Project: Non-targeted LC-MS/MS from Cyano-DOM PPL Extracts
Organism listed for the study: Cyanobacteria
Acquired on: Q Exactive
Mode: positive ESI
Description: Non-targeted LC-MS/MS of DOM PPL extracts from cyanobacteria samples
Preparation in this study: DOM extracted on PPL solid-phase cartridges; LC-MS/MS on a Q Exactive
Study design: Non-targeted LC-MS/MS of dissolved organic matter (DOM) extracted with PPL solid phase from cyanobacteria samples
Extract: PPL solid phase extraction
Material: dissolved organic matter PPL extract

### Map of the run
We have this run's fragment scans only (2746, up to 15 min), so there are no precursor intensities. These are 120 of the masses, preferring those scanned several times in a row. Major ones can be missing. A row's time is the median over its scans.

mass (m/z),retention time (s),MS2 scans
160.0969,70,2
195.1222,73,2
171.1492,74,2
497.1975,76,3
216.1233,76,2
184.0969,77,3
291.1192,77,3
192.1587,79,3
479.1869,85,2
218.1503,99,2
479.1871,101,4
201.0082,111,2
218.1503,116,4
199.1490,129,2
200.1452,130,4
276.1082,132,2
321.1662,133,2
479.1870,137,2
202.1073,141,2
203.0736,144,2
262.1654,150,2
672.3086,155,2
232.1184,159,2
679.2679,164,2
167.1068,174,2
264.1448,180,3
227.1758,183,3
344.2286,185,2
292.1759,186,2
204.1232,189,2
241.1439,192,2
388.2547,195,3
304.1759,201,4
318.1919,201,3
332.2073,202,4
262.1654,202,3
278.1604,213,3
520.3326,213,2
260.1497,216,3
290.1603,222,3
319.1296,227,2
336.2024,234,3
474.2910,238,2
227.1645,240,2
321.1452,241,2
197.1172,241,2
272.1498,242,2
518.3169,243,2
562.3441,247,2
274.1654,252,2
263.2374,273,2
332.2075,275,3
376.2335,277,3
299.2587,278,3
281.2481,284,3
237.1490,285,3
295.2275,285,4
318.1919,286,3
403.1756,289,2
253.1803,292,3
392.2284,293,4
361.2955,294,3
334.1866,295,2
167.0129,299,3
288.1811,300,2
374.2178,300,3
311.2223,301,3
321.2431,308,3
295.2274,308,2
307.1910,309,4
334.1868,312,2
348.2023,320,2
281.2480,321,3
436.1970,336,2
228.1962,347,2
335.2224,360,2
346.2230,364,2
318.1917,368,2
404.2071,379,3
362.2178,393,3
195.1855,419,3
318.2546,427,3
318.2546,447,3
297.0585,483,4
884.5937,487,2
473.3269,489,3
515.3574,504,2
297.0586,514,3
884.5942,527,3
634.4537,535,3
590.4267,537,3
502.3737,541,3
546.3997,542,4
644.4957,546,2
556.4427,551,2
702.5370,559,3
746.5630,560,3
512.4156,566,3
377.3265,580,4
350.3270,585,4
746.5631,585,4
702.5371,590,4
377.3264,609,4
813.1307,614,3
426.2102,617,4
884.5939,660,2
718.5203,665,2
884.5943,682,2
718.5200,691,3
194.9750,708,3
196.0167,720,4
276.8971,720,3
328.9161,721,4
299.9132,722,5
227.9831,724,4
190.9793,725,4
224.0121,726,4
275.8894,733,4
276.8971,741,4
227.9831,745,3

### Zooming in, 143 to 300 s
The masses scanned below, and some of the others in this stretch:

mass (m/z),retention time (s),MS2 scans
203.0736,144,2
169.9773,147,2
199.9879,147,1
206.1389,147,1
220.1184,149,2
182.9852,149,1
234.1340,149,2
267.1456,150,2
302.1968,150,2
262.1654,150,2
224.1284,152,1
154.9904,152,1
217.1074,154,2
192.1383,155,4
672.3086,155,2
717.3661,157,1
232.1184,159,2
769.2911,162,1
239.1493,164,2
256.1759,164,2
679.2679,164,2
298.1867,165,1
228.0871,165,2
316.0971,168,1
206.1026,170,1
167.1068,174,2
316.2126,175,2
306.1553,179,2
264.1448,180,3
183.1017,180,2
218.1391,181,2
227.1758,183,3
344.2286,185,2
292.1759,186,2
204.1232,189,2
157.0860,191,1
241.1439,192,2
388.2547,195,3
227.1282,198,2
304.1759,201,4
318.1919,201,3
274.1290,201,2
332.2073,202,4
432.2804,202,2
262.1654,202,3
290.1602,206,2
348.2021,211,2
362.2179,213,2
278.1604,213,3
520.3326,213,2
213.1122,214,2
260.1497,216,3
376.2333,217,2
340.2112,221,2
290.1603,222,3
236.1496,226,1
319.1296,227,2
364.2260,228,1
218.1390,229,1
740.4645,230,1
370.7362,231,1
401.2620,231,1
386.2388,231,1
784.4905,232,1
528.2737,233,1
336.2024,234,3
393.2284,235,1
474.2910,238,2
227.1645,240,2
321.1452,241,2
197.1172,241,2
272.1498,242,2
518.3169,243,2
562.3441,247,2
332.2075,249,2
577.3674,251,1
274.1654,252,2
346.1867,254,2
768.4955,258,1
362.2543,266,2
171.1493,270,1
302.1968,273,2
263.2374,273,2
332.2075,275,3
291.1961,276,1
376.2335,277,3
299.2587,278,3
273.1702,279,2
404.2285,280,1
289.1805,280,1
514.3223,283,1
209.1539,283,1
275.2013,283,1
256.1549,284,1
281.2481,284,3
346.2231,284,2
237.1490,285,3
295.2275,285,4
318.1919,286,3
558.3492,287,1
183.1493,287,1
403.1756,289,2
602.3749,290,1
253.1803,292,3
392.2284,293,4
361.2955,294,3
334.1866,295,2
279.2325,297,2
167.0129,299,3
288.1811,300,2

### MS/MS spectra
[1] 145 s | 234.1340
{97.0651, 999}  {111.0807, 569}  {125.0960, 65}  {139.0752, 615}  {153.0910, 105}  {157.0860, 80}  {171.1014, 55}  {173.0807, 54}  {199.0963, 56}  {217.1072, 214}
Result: Ion formula C10H20NO5+; adduct and structure open.
Fragment ions:
- 217.1072 = C10H17O5+ (loss of NH3)
- 199.0963 = C10H15O4+ (loss of H2O + NH3)
- 173.0807 = C8H13O4+ (loss of C2H7NO)
- 171.1014 = C9H15O3+ (loss of CH5NO2)
- 157.0860 = C8H13O3+ (loss of C2H7NO2)
- 153.0910 = C9H13O2+
- 139.0752 = C8H11O2+
- 125.0960 = C8H13O+ (loss of C2H7NO4)
- 111.0807 = C7H11O+ (loss of C3H9NO4)
- 97.0651 = C6H9O+ (loss of C4H11NO4)

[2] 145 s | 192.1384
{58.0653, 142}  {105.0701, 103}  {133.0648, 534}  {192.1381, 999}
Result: Ion formula C12H18NO+; adduct and structure open.
Fragment ions:
- 192.1381 = precursor
- 133.0648 = C9H9O+ (loss of C3H9N)
- 105.0701 = C8H9+ (loss of C4H9NO)
- 58.0653 = C3H8N+ (loss of C9H10O)

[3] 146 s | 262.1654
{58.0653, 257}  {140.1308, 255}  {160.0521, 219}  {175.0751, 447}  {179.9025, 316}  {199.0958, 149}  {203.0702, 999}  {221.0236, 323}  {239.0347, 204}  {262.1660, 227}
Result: Tentative composition C12H24NO5+. A better scan would help confirm this. Much of the strong signal is not assigned to this ion.

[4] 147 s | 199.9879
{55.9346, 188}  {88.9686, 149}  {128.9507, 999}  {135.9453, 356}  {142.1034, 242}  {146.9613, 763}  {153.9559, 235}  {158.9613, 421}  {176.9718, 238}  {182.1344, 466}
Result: Likely inorganic or metal-containing ion.

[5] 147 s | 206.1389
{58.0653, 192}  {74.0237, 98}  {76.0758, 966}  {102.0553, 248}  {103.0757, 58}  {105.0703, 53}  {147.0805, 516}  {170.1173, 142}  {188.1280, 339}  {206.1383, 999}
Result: Likely Dexpanthenol, CC(C)(CO)C(O)C(=O)NCCCO (C9H19NO4, [M+H]+). Class: Fatty Acyls.
Possible structures for C9H19NO4 [M+H]+ (probability):
- Dexpanthenol, CC(C)(CO)C(O)C(=O)NCCCO: 79%
- other: 21%
Fragment ions:
- 206.1383 = precursor
- 188.1280 = C9H18NO3+ (loss of H2O)
- 170.1173 = C9H16NO2+ (loss of 2 H2O)
- 105.0703 = C8H9+
- 103.0757 = C5H11O2+ from *C(O)C(C)(C)CO
- 102.0553 = C4H8NO2+ from *C(=O)NCCCO
- 76.0758 = C3H10NO+ (loss of C6H10O3)
- 74.0237 = C2H4NO2+ (loss of C7H16O2)
- 58.0653 = C3H8N+ (loss of C6H12O4)

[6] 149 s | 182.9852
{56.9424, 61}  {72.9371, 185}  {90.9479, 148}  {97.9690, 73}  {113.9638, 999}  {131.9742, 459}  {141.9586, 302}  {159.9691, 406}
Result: Likely inorganic or metal-containing ion.

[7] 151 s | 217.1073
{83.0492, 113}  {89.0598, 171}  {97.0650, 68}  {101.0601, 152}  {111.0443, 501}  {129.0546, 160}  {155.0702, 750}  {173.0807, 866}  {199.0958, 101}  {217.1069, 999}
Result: Ion formula C10H17O5+; adduct and structure open.
Fragment ions:
- 217.1069 = precursor
- 199.0958 = C10H15O4+ (loss of H2O)
- 173.0807 = C8H13O4+ (loss of C2H4O)
- 155.0702 = C8H11O3+ (loss of C2H6O2)
- 129.0546 = C6H9O3+ (loss of C4H8O2)
- 111.0443 = C6H7O2+ (loss of C4H10O3)
- 101.0601 = C5H9O2+ (loss of C5H8O3)
- 97.0650 = C6H9O+ (loss of C4H8O4)
- 89.0598 = C4H9O2+ (loss of C6H8O3)
- 83.0492 = C5H7O+ (loss of C5H10O4)

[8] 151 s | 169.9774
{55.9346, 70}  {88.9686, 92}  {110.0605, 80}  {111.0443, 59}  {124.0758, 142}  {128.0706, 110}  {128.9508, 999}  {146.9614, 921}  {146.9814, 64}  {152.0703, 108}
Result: Likely inorganic or metal-containing ion.

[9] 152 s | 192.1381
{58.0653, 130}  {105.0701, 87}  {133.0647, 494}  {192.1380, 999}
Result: Ion formula C12H18NO+; adduct and structure open.
Fragment ions:
- 192.1380 = precursor
- 133.0647 = C9H9O+ (loss of C3H9N)
- 105.0701 = C8H9+ (loss of C4H9NO)
- 58.0653 = C3H8N+ (loss of C9H10O)

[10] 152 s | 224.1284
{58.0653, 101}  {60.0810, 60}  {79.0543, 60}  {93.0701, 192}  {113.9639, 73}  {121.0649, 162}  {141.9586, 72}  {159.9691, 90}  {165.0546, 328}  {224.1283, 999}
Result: Ion formula C12H18NO3+; adduct and structure open.
Fragment ions:
- 224.1283 = precursor
- 165.0546 = C9H9O3+ (loss of C3H9N)
- 121.0649 = C8H9O+ (loss of C4H9NO2)
- 93.0701 = C7H9+ (loss of C5H9NO3)
- 79.0543 = C6H7+ (loss of C6H11NO3)
- 60.0810 = C3H10N+ (loss of C9H8O3)
- 58.0653 = C3H8N+ (loss of C9H10O3)

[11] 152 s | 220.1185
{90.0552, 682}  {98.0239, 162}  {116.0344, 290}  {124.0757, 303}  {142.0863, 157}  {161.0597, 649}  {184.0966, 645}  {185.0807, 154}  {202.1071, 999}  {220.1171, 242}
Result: Likely pantothenic acid, CC(C)(CO)C(O)C(=O)NCCC(=O)O or a close isomer (C9H17NO5, [M+H]+). Class: Organooxygen compounds.
Possible structures for C9H17NO5 [M+H]+ (probability):
- pantothenic acid, CC(C)(CO)C(O)C(=O)NCCC(=O)O: 47%
- other: 53%
Fragment ions:
- 220.1171 = precursor
- 202.1071 = C9H16NO4+ (loss of H2O)
- 185.0807 = C9H13O4+ (loss of H2O + NH3)
- 184.0966 = C9H14NO3+ (loss of 2 H2O)
- 142.0863 = C7H12NO2+ (loss of C2H6O3)
- 124.0757 = C7H10NO+
- 116.0344 = C4H6NO3+ (loss of C5H12O2)
- 98.0239 = C4H4NO2+
- 90.0552 = C3H8NO2+ (loss of C6H10O3)

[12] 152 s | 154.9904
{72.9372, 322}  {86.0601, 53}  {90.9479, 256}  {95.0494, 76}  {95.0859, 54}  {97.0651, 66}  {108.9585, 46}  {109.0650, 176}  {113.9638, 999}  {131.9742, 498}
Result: Likely inorganic or metal-containing ion.

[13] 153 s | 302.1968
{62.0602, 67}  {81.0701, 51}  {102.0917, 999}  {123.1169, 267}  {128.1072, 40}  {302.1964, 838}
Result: C15H28NO5+; most likely C15H27NO5 as [M+H]+. No structure assigned.
Possible structures for C15H27NO5 [M+H]+ (probability):
- CC1(C)CC(OC(=O)CCC(=O)O)CC(C)(C)N1CCO: 53%
- CC1(C)CC(O)CC(C)(C)N1CCOC(=O)CCC(=O)O: 5%
- CCON1C(C)(C)CC(OC(=O)CCC(=O)O)CC1(C)C: 4%
- CC(O)N1C(C)(C)CC(OC(=O)CCC(=O)O)CC1(C)C: 3%
- other: 35%
Fragment ions:
- 302.1964 = precursor
- 128.1072 = C7H14NO+ (loss of C8H14O4)
- 123.1169 = C9H15+ (loss of C6H13NO5)
- 102.0917 = C5H12NO+
- 81.0701 = C6H9+
- 62.0602 = C2H8NO+

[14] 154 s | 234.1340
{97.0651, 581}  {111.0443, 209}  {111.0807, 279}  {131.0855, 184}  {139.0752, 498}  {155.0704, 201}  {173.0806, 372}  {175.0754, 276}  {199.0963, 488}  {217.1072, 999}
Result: Ion formula C10H20NO5+; adduct and structure open.
Fragment ions:
- 217.1072 = C10H17O5+ (loss of NH3)
- 199.0963 = C10H15O4+ (loss of H2O + NH3)
- 173.0806 = C8H13O4+ (loss of C2H7NO)
- 155.0704 = C8H11O3+
- 139.0752 = C8H11O2+
- 111.0807 = C7H11O+ (loss of C3H9NO4)
- 111.0443 = C6H7O2+
- 97.0651 = C6H9O+ (loss of C4H11NO4)

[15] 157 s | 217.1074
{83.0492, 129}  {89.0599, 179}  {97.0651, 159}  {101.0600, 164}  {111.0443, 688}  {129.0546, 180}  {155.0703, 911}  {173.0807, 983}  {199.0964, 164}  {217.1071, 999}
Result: Ion formula C10H17O5+; adduct and structure open.
Fragment ions:
- 217.1071 = precursor
- 199.0964 = C10H15O4+ (loss of H2O)
- 173.0807 = C8H13O4+ (loss of C2H4O)
- 155.0703 = C8H11O3+ (loss of C2H6O2)
- 129.0546 = C6H9O3+ (loss of C4H8O2)
- 111.0443 = C6H7O2+ (loss of C4H10O3)
- 101.0600 = C5H9O2+ (loss of C5H8O3)
- 97.0651 = C6H9O+ (loss of C4H8O4)
- 89.0599 = C4H9O2+ (loss of C6H8O3)
- 83.0492 = C5H7O+ (loss of C5H10O4)

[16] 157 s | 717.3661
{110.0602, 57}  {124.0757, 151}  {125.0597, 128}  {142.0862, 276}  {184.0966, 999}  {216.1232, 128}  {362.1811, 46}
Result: Ranked ion formulas (unconfirmed): C30H57N2O17+, score 0.78. If C30H57N2O17+: fragments: 362.1811 C16H28NO8+, 216.1232 C10H18NO4+, 184.0966 C9H14NO3+, 142.0862 C7H12NO2+, 125.0597 C7H9O2+, 124.0757 C7H10NO+, 110.0602 C6H8NO+.

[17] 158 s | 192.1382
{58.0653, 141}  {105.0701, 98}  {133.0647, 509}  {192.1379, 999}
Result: Ion formula C12H18NO+; adduct and structure open.
Fragment ions:
- 192.1379 = precursor
- 133.0647 = C9H9O+ (loss of C3H9N)
- 105.0701 = C8H9+ (loss of C4H9NO)
- 58.0653 = C3H8N+ (loss of C9H10O)

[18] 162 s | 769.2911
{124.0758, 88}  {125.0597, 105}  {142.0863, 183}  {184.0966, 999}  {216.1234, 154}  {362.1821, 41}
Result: By mass alone: 142.0863 C7H12NO2+, 125.0597 C7H9O2+, 124.0758 C7H10NO+.

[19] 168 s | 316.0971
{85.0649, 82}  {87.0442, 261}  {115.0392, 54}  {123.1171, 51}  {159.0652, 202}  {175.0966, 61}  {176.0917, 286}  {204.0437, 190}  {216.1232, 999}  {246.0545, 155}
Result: By mass alone: 123.1171 C9H15+, 115.0392 C5H7O3+, 87.0442 C4H7O2+, 85.0649 C5H9O+. Ranked ion formulas (unconfirmed): C12H18N3O5S+, score 0.20.

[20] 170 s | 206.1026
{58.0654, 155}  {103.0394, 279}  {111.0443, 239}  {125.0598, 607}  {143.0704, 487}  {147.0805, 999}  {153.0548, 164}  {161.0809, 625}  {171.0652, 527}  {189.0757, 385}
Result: C8H16NO5+; most likely C8H12O5 as [M+NH4]+. No structure assigned.
Fragment ions:
- 189.0757 = C8H13O5+ (loss of NH3)
- 171.0652 = C8H11O4+ (loss of H2O + NH3)
- 161.0809 = C7H13O4+ (loss of CH3NO)
- 153.0548 = C8H9O3+ (loss of 2 H2O + NH3)
- 143.0704 = C7H11O3+ (loss of CH5NO2)
- 125.0598 = C7H9O2+
- 111.0443 = C6H7O2+
- 103.0394 = C4H7O3+ (loss of C4H9NO2)

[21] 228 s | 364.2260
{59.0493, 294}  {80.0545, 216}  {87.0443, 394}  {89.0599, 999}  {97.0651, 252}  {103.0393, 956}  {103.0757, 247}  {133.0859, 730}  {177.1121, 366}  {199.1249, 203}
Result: By mass alone: 133.0859 C6H13O3+, 103.0757 C5H11O2+, 103.0393 C4H7O3+, 97.0651 C6H9O+, 89.0599 C4H9O2+, 87.0443 C4H7O2+, 59.0493 C3H7O+. Ranked ion formulas (unconfirmed): C17H35NO5P+, score 0.16.

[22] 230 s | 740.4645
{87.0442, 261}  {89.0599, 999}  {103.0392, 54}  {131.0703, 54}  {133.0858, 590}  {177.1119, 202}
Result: Likely HO-PEG16-OH, OCCOCCOCCOCCOCCOCCOCCOCCOCCOCCOCCOCCOCCOCCOCCOCCO (C32H66O17, [M+NH4]+). Class: Organooxygen compounds.
Possible structures for C32H66O17 [M+NH4]+ (probability):
- HO-PEG16-OH, OCCOCCOCCOCCOCCOCCOCCOCCOCCOCCOCCOCCOCCOCCOCCOCCO: 83%
- other: 17%
Fragment ions:
- 177.1119 = C8H17O4+ from *CCOCCOCCOCCO
- 133.0858 = C6H13O3+ from *CCOCCOCCO
- 131.0703 = C6H11O3+
- 103.0392 = C4H7O3+
- 89.0599 = C4H9O2+ from *CCOCCO
- 87.0442 = C4H7O2+

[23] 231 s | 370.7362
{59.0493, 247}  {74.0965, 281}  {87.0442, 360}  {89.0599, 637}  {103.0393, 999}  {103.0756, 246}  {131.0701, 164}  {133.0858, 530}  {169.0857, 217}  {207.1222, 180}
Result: By mass alone: 103.0756 C5H11O2+, 103.0393 C4H7O3+, 89.0599 C4H9O2+, 87.0442 C4H7O2+, 74.0965 C4H12N+, 59.0493 C3H7O+.

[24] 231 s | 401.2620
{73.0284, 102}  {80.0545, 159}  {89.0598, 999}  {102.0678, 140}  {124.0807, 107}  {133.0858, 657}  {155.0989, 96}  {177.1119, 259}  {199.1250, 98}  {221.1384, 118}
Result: By mass alone: 89.0598 C4H9O2+, 73.0284 C3H5O2+.

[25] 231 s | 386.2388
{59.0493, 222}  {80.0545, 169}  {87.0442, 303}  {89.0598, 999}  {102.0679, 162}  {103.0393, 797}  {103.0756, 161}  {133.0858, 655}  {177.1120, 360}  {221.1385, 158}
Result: C16H36NO9+; most likely C16H32O9 as [M+NH4]+. No structure assigned.
Possible structures for C16H32O9 [M+NH4]+ (probability):
- CCOC(=O)COCCOCCOCCOCCOCCOCCO: 10%
- other: 90%
Fragment ions:
- 221.1385 = C10H21O5+ (loss of C6H15NO4)
- 177.1120 = C8H17O4+
- 133.0858 = C6H13O3+
- 103.0756 = C5H11O2+
- 103.0393 = C4H7O3+
- 89.0598 = C4H9O2+
- 87.0442 = C4H7O2+
- 59.0493 = C3H7O+

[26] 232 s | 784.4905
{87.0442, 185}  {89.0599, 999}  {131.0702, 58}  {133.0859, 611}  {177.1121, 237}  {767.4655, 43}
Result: Likely HO-PEG17-OH, OCCOCCOCCOCCOCCOCCOCCOCCOCCOCCOCCOCCOCCOCCOCCOCCOCCO (C34H70O18, [M+NH4]+). Class: Organooxygen compounds.
Possible structures for C34H70O18 [M+NH4]+ (probability):
- HO-PEG17-OH, OCCOCCOCCOCCOCCOCCOCCOCCOCCOCCOCCOCCOCCOCCOCCOCCOCCO: 87%
- other: 13%
Fragment ions:
- 767.4655 = C34H71O18+ (loss of NH3)
- 177.1121 = C8H17O4+ from *CCOCCOCCOCCO
- 133.0859 = C6H13O3+ from *CCOCCOCCO
- 131.0702 = C6H11O3+
- 89.0599 = C4H9O2+ from *CCOCCO
- 87.0442 = C4H7O2+

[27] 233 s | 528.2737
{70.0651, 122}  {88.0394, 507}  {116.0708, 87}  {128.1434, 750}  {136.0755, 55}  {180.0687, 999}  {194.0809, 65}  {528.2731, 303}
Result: Tentative composition C25H42N3O7S+.
Fragment ions:
- 528.2731 = precursor
- 194.0809 = C10H12NO3+
- 180.0687 = C6H14NO3S+
- 136.0755 = C8H10NO+
- 128.1434 = C8H18N+
- 116.0708 = C5H10NO2+
- 88.0394 = C3H6NO2+
- 70.0651 = C4H8N+

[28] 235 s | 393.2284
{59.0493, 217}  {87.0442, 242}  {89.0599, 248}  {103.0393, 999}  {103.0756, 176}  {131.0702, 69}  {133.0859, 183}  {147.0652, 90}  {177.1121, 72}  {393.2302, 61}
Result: Ranked ion formulas (unconfirmed): C22H33O6+, score 0.79. If C22H33O6+: assigned ions: 147.0652 C6H11O4+, 131.0702 C6H11O3+, 103.0756 C5H11O2+, 103.0393 C4H7O3+, 87.0442 C4H7O2+, 59.0493 C3H7O+.

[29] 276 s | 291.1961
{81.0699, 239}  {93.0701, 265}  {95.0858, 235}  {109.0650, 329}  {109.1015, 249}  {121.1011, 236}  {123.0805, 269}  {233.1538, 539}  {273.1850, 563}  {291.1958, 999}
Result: Ion formula C18H27O3+; adduct and structure open.
Fragment ions:
- 291.1958 = precursor
- 273.1850 = C18H25O2+ (loss of H2O)
- 233.1538 = C15H21O2+ (loss of C3H6O)
- 123.0805 = C8H11O+ (loss of C10H16O2)
- 121.1011 = C9H13+ (loss of C9H14O3)
- 109.1015 = C8H13+ (loss of C10H14O3)
- 109.0650 = C7H9O+ (loss of C11H18O2)
- 95.0858 = C7H11+ (loss of C11H16O3)
- 93.0701 = C7H9+ (loss of C11H18O3)
- 81.0699 = C6H9+

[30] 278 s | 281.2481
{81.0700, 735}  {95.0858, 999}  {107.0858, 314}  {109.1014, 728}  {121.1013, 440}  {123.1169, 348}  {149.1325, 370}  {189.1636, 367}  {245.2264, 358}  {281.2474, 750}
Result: Ion formula C18H33O2+; adduct and structure open.
Fragment ions:
- 281.2474 = precursor
- 245.2264 = C18H29+ (loss of 2 H2O)
- 149.1325 = C11H17+ (loss of C7H16O2)
- 123.1169 = C9H15+ (loss of C9H18O2)
- 121.1013 = C9H13+ (loss of C9H20O2)
- 109.1014 = C8H13+ (loss of C10H20O2)
- 107.0858 = C8H11+ (loss of C10H22O2)
- 95.0858 = C7H11+ (loss of C11H22O2)
- 81.0700 = C6H9+

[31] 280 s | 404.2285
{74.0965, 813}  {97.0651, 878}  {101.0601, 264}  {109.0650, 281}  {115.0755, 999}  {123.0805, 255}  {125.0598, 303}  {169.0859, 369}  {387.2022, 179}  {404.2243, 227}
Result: Ion formula C19H34NO8+; adduct and structure open.
Fragment ions:
- 404.2243 = precursor
- 387.2022 = C19H31O8+ (loss of NH3)
- 169.0859 = C9H13O3+
- 125.0598 = C7H9O2+
- 123.0805 = C8H11O+
- 115.0755 = C6H11O2+
- 109.0650 = C7H9O+
- 101.0601 = C5H9O2+
- 97.0651 = C6H9O+

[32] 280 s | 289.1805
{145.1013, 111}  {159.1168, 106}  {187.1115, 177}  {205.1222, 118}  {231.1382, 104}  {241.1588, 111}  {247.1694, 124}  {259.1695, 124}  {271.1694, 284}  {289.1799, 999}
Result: Ion formula C18H25O3+; adduct and structure open.
Fragment ions:
- 289.1799 = precursor
- 271.1694 = C18H23O2+ (loss of H2O)
- 259.1695 = C17H23O2+ (loss of CH2O)
- 247.1694 = C16H23O2+ (loss of C2H2O)
- 241.1588 = C17H21O+ (loss of CH4O2)
- 231.1382 = C15H19O2+ (loss of C3H6O)
- 205.1222 = C13H17O2+ (loss of C5H8O)
- 187.1115 = C13H15O+ (loss of C5H10O2)
- 159.1168 = C12H15+ (loss of C6H10O3)
- 145.1013 = C11H13+ (loss of C7H12O3)

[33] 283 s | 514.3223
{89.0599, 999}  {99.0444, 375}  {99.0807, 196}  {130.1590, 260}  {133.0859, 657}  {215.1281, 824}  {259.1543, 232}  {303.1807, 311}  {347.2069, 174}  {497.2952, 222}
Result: Ion formula C23H48NO11+; adduct and structure open.
Fragment ions:
- 497.2952 = C23H45O11+ (loss of NH3)
- 259.1543 = C13H23O5+
- 215.1281 = C11H19O4+
- 133.0859 = C6H13O3+
- 99.0807 = C6H11O+
- 99.0444 = C5H7O2+
- 89.0599 = C4H9O2+

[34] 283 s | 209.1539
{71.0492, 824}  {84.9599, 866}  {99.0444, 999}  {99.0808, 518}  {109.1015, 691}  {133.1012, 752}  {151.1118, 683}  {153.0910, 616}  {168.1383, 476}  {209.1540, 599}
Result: Ion formula C13H21O2+; adduct and structure open.
Fragment ions:
- 209.1540 = precursor
- 153.0910 = C9H13O2+ (loss of C4H8)
- 151.1118 = C10H15O+ (loss of C3H6O)
- 133.1012 = C10H13+ (loss of C3H8O2)
- 109.1015 = C8H13+ (loss of C5H8O2)
- 99.0808 = C6H11O+ (loss of C7H10O)
- 99.0444 = C5H7O2+ (loss of C8H14)
- 71.0492 = C4H7O+ (loss of C9H14O)

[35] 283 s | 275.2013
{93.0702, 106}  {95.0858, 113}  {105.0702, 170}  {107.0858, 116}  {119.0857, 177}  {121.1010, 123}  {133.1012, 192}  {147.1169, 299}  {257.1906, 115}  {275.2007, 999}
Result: Ion formula C18H27O2+; adduct and structure open. Class: Fatty Acyls.
Fragment ions:
- 275.2007 = precursor
- 257.1906 = C18H25O+ (loss of H2O)
- 147.1169 = C11H15+ (loss of C7H12O2)
- 133.1012 = C10H13+ (loss of C8H14O2)
- 121.1010 = C9H13+ (loss of C9H14O2)
- 119.0857 = C9H11+ (loss of C9H16O2)
- 107.0858 = C8H11+ (loss of C10H16O2)
- 105.0702 = C8H9+ (loss of C10H18O2)
- 95.0858 = C7H11+ (loss of C11H16O2)
- 93.0702 = C7H9+ (loss of C11H18O2)

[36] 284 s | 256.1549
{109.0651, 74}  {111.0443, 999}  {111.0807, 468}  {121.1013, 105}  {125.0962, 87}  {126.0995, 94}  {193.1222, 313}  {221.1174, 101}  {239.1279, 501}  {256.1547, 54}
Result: C13H22NO4+; most likely C13H18O4 as [M+NH4]+. No structure assigned.
Fragment ions:
- 256.1547 = precursor
- 239.1279 = C13H19O4+ (loss of NH3)
- 221.1174 = C13H17O3+ (loss of H2O + NH3)
- 193.1222 = C12H17O2+ (loss of CH5NO2)
- 125.0962 = C8H13O+ (loss of C5H9NO3)
- 121.1013 = C9H13+ (loss of C4H9NO4)
- 111.0807 = C7H11O+ (loss of C6H11NO3)
- 111.0443 = C6H7O2+ (loss of C7H15NO2)
- 109.0651 = C7H9O+ (loss of C6H13NO3)

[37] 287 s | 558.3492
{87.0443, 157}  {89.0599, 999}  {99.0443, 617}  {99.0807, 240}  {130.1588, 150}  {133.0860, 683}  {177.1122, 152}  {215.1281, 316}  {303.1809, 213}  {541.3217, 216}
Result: C25H52NO12+; most likely C25H48O12 as [M+NH4]+. No structure assigned.
Fragment ions:
- 541.3217 = C25H49O12+ (loss of NH3)
- 303.1809 = C15H27O6+
- 215.1281 = C11H19O4+
- 177.1122 = C8H17O4+
- 133.0860 = C6H13O3+
- 99.0807 = C6H11O+
- 99.0443 = C5H7O2+
- 89.0599 = C4H9O2+
- 87.0443 = C4H7O2+

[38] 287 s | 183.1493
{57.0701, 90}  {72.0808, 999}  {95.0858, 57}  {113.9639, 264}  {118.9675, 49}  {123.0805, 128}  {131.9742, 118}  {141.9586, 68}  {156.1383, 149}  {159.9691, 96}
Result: C10H19N2O+; most likely C10H18N2O as [M+H]+. No structure assigned.
Fragment ions:
- 156.1383 = C9H18NO+ (loss of HCN)
- 123.0805 = C8H11O+ (loss of C2H8N2)
- 95.0858 = C7H11+ (loss of C3H8N2O)
- 72.0808 = C4H10N+ (loss of C6H9NO)
- 57.0701 = C4H9+ (loss of C6H10N2O)

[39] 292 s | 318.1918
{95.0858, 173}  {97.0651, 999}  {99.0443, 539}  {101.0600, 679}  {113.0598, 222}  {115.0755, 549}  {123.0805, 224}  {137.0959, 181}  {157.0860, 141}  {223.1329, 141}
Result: Ion formula C15H28NO6+; adduct and structure open.
Fragment ions:
- 223.1329 = C13H19O3+
- 157.0860 = C8H13O3+ (loss of C7H15NO3)
- 137.0959 = C9H13O+ (loss of C6H15NO5)
- 123.0805 = C8H11O+ (loss of C7H17NO5)
- 115.0755 = C6H11O2+
- 113.0598 = C6H9O2+
- 101.0600 = C5H9O2+
- 99.0443 = C5H7O2+
- 97.0651 = C6H9O+
- 95.0858 = C7H11+

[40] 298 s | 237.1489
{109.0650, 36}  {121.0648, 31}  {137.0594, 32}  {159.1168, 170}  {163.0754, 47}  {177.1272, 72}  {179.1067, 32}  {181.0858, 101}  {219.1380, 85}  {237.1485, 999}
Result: C14H21O3+; most likely C14H20O3 as [M+H]+. No structure assigned.
Fragment ions:
- 237.1485 = precursor
- 219.1380 = C14H19O2+ (loss of H2O)
- 181.0858 = C10H13O3+ (loss of C4H8)
- 179.1067 = C11H15O2+ (loss of C3H6O)
- 177.1272 = C12H17O+ (loss of C2H4O2)
- 163.0754 = C10H11O2+ (loss of C4H10O)
- 159.1168 = C12H15+ (loss of C2H6O3)
- 137.0594 = C8H9O2+ (loss of C6H12O)
- 121.0648 = C8H9O+ (loss of C6H12O2)
- 109.0650 = C7H9O+ (loss of C7H12O2)

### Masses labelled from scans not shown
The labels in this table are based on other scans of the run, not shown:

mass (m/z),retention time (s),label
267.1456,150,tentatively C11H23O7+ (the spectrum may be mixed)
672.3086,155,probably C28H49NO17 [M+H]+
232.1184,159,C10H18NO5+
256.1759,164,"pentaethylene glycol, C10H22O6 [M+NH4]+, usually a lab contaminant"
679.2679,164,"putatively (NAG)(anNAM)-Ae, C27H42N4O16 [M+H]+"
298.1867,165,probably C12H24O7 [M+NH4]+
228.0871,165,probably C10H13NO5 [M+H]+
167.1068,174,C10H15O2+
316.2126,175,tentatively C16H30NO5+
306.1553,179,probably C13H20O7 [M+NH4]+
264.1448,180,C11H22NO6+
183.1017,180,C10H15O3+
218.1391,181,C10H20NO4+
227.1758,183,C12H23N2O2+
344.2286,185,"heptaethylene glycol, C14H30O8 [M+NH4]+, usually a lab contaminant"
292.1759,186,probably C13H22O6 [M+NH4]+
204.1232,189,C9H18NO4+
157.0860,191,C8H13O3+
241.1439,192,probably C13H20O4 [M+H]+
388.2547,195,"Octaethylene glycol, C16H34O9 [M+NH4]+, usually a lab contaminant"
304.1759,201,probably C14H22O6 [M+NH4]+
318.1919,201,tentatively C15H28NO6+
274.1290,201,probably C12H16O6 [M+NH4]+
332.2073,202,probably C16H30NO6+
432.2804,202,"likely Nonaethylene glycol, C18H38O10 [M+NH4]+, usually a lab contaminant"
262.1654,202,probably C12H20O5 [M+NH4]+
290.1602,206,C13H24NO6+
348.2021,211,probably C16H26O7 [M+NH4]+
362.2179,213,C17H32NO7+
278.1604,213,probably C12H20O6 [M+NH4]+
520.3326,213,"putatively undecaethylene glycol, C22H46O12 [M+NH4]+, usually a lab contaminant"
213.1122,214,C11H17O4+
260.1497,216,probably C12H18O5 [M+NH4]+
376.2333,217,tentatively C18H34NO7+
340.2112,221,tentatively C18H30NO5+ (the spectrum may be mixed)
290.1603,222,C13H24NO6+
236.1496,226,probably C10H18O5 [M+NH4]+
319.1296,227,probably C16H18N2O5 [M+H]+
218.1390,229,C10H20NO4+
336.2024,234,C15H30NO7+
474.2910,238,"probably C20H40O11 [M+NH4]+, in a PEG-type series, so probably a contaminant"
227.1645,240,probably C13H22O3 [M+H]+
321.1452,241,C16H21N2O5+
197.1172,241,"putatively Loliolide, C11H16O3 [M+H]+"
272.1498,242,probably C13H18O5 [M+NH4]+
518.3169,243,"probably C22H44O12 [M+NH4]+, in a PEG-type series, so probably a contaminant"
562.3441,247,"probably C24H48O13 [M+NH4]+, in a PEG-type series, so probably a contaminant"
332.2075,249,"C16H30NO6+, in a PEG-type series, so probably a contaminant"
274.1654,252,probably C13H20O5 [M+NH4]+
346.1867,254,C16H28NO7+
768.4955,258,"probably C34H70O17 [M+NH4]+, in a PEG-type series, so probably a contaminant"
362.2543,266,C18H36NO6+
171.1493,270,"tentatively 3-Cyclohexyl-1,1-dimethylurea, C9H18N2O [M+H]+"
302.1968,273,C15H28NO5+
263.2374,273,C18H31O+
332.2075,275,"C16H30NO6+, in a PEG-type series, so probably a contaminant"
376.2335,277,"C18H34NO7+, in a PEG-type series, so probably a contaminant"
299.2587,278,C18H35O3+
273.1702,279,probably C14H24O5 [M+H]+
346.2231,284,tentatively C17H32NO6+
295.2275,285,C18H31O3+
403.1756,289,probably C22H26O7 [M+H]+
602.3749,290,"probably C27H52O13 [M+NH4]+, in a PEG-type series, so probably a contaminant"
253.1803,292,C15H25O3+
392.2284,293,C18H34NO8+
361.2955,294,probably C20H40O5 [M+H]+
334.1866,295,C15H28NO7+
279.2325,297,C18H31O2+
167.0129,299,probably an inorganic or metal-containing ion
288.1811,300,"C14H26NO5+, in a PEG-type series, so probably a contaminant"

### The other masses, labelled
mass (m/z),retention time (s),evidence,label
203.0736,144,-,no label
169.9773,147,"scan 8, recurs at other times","probably an inorganic or metal-containing ion (perhaps background, or a peak's tail)"
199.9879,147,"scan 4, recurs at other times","probably an inorganic or metal-containing ion (perhaps background, or a peak's tail)"
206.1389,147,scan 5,"likely Dexpanthenol, C9H19NO4 [M+H]+"
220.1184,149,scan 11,"likely pantothenic acid or an isomer, C9H17NO5 [M+H]+"
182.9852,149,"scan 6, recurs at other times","probably an inorganic or metal-containing ion (perhaps background, or a peak's tail)"
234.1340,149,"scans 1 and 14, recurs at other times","C10H20NO5+ (perhaps background, or a peak's tail)"
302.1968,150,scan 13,probably C15H27NO5 [M+H]+
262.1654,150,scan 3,tentatively C12H24NO5+ (the spectrum may be mixed)
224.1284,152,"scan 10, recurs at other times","C12H18NO3+ (perhaps background, or a peak's tail)"
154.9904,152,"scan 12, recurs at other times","probably an inorganic or metal-containing ion (perhaps background, or a peak's tail)"
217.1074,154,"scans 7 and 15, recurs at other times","C10H17O5+ (perhaps background, or a peak's tail)"
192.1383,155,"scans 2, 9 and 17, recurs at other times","C12H18NO+ (perhaps background, or a peak's tail)"
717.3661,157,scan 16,no label
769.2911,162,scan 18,no label
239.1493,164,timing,"probably [M+H]+ of the molecule that gives 256.1759 (pentaethylene glycol), usually a lab contaminant"
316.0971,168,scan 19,no label
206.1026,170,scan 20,probably C8H12O5 [M+NH4]+
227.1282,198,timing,probably [M+H-H2O]+ of the molecule that gives 262.1654 (C12H20O5)
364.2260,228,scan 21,no label
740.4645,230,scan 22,"likely HO-PEG16-OH, C32H66O17 [M+NH4]+, usually a lab contaminant"
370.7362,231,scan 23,no label
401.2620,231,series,"probably a PEG-type polymer or detergent, one of a series with steps of C2H4O"
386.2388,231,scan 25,"probably C16H32O9 [M+NH4]+, in a PEG-type series, so probably a contaminant"
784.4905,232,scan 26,"likely HO-PEG17-OH, C34H70O18 [M+NH4]+, usually a lab contaminant"
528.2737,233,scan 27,tentatively C25H42N3O7S+
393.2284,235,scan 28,no label
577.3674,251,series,"probably a PEG-type polymer or detergent, one of a series with steps of C2H4O"
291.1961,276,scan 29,C18H27O3+
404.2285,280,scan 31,C19H34NO8+
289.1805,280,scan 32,C18H25O3+
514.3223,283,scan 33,"C23H48NO11+, in a PEG-type series, so probably a contaminant"
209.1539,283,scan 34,C13H21O2+
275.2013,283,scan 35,C18H27O2+
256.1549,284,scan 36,probably C13H18O4 [M+NH4]+
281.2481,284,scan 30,C18H33O2+
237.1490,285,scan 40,probably C14H20O3 [M+H]+
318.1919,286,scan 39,C15H28NO6+
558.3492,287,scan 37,"probably C25H48O12 [M+NH4]+, in a PEG-type series, so probably a contaminant"
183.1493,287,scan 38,probably C10H18N2O [M+H]+

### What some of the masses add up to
- At 164 s, 2 masses probably come from one molecule, pentaethylene glycol (C10H22O6), usually a lab contaminant: 256.1759 [M+NH4]+ and 239.1493 [M+H]+.
- At 202 s, 2 masses probably come from one molecule, C12H20O5: 262.1654 [M+NH4]+ and 227.1282 [M+H-H2O]+.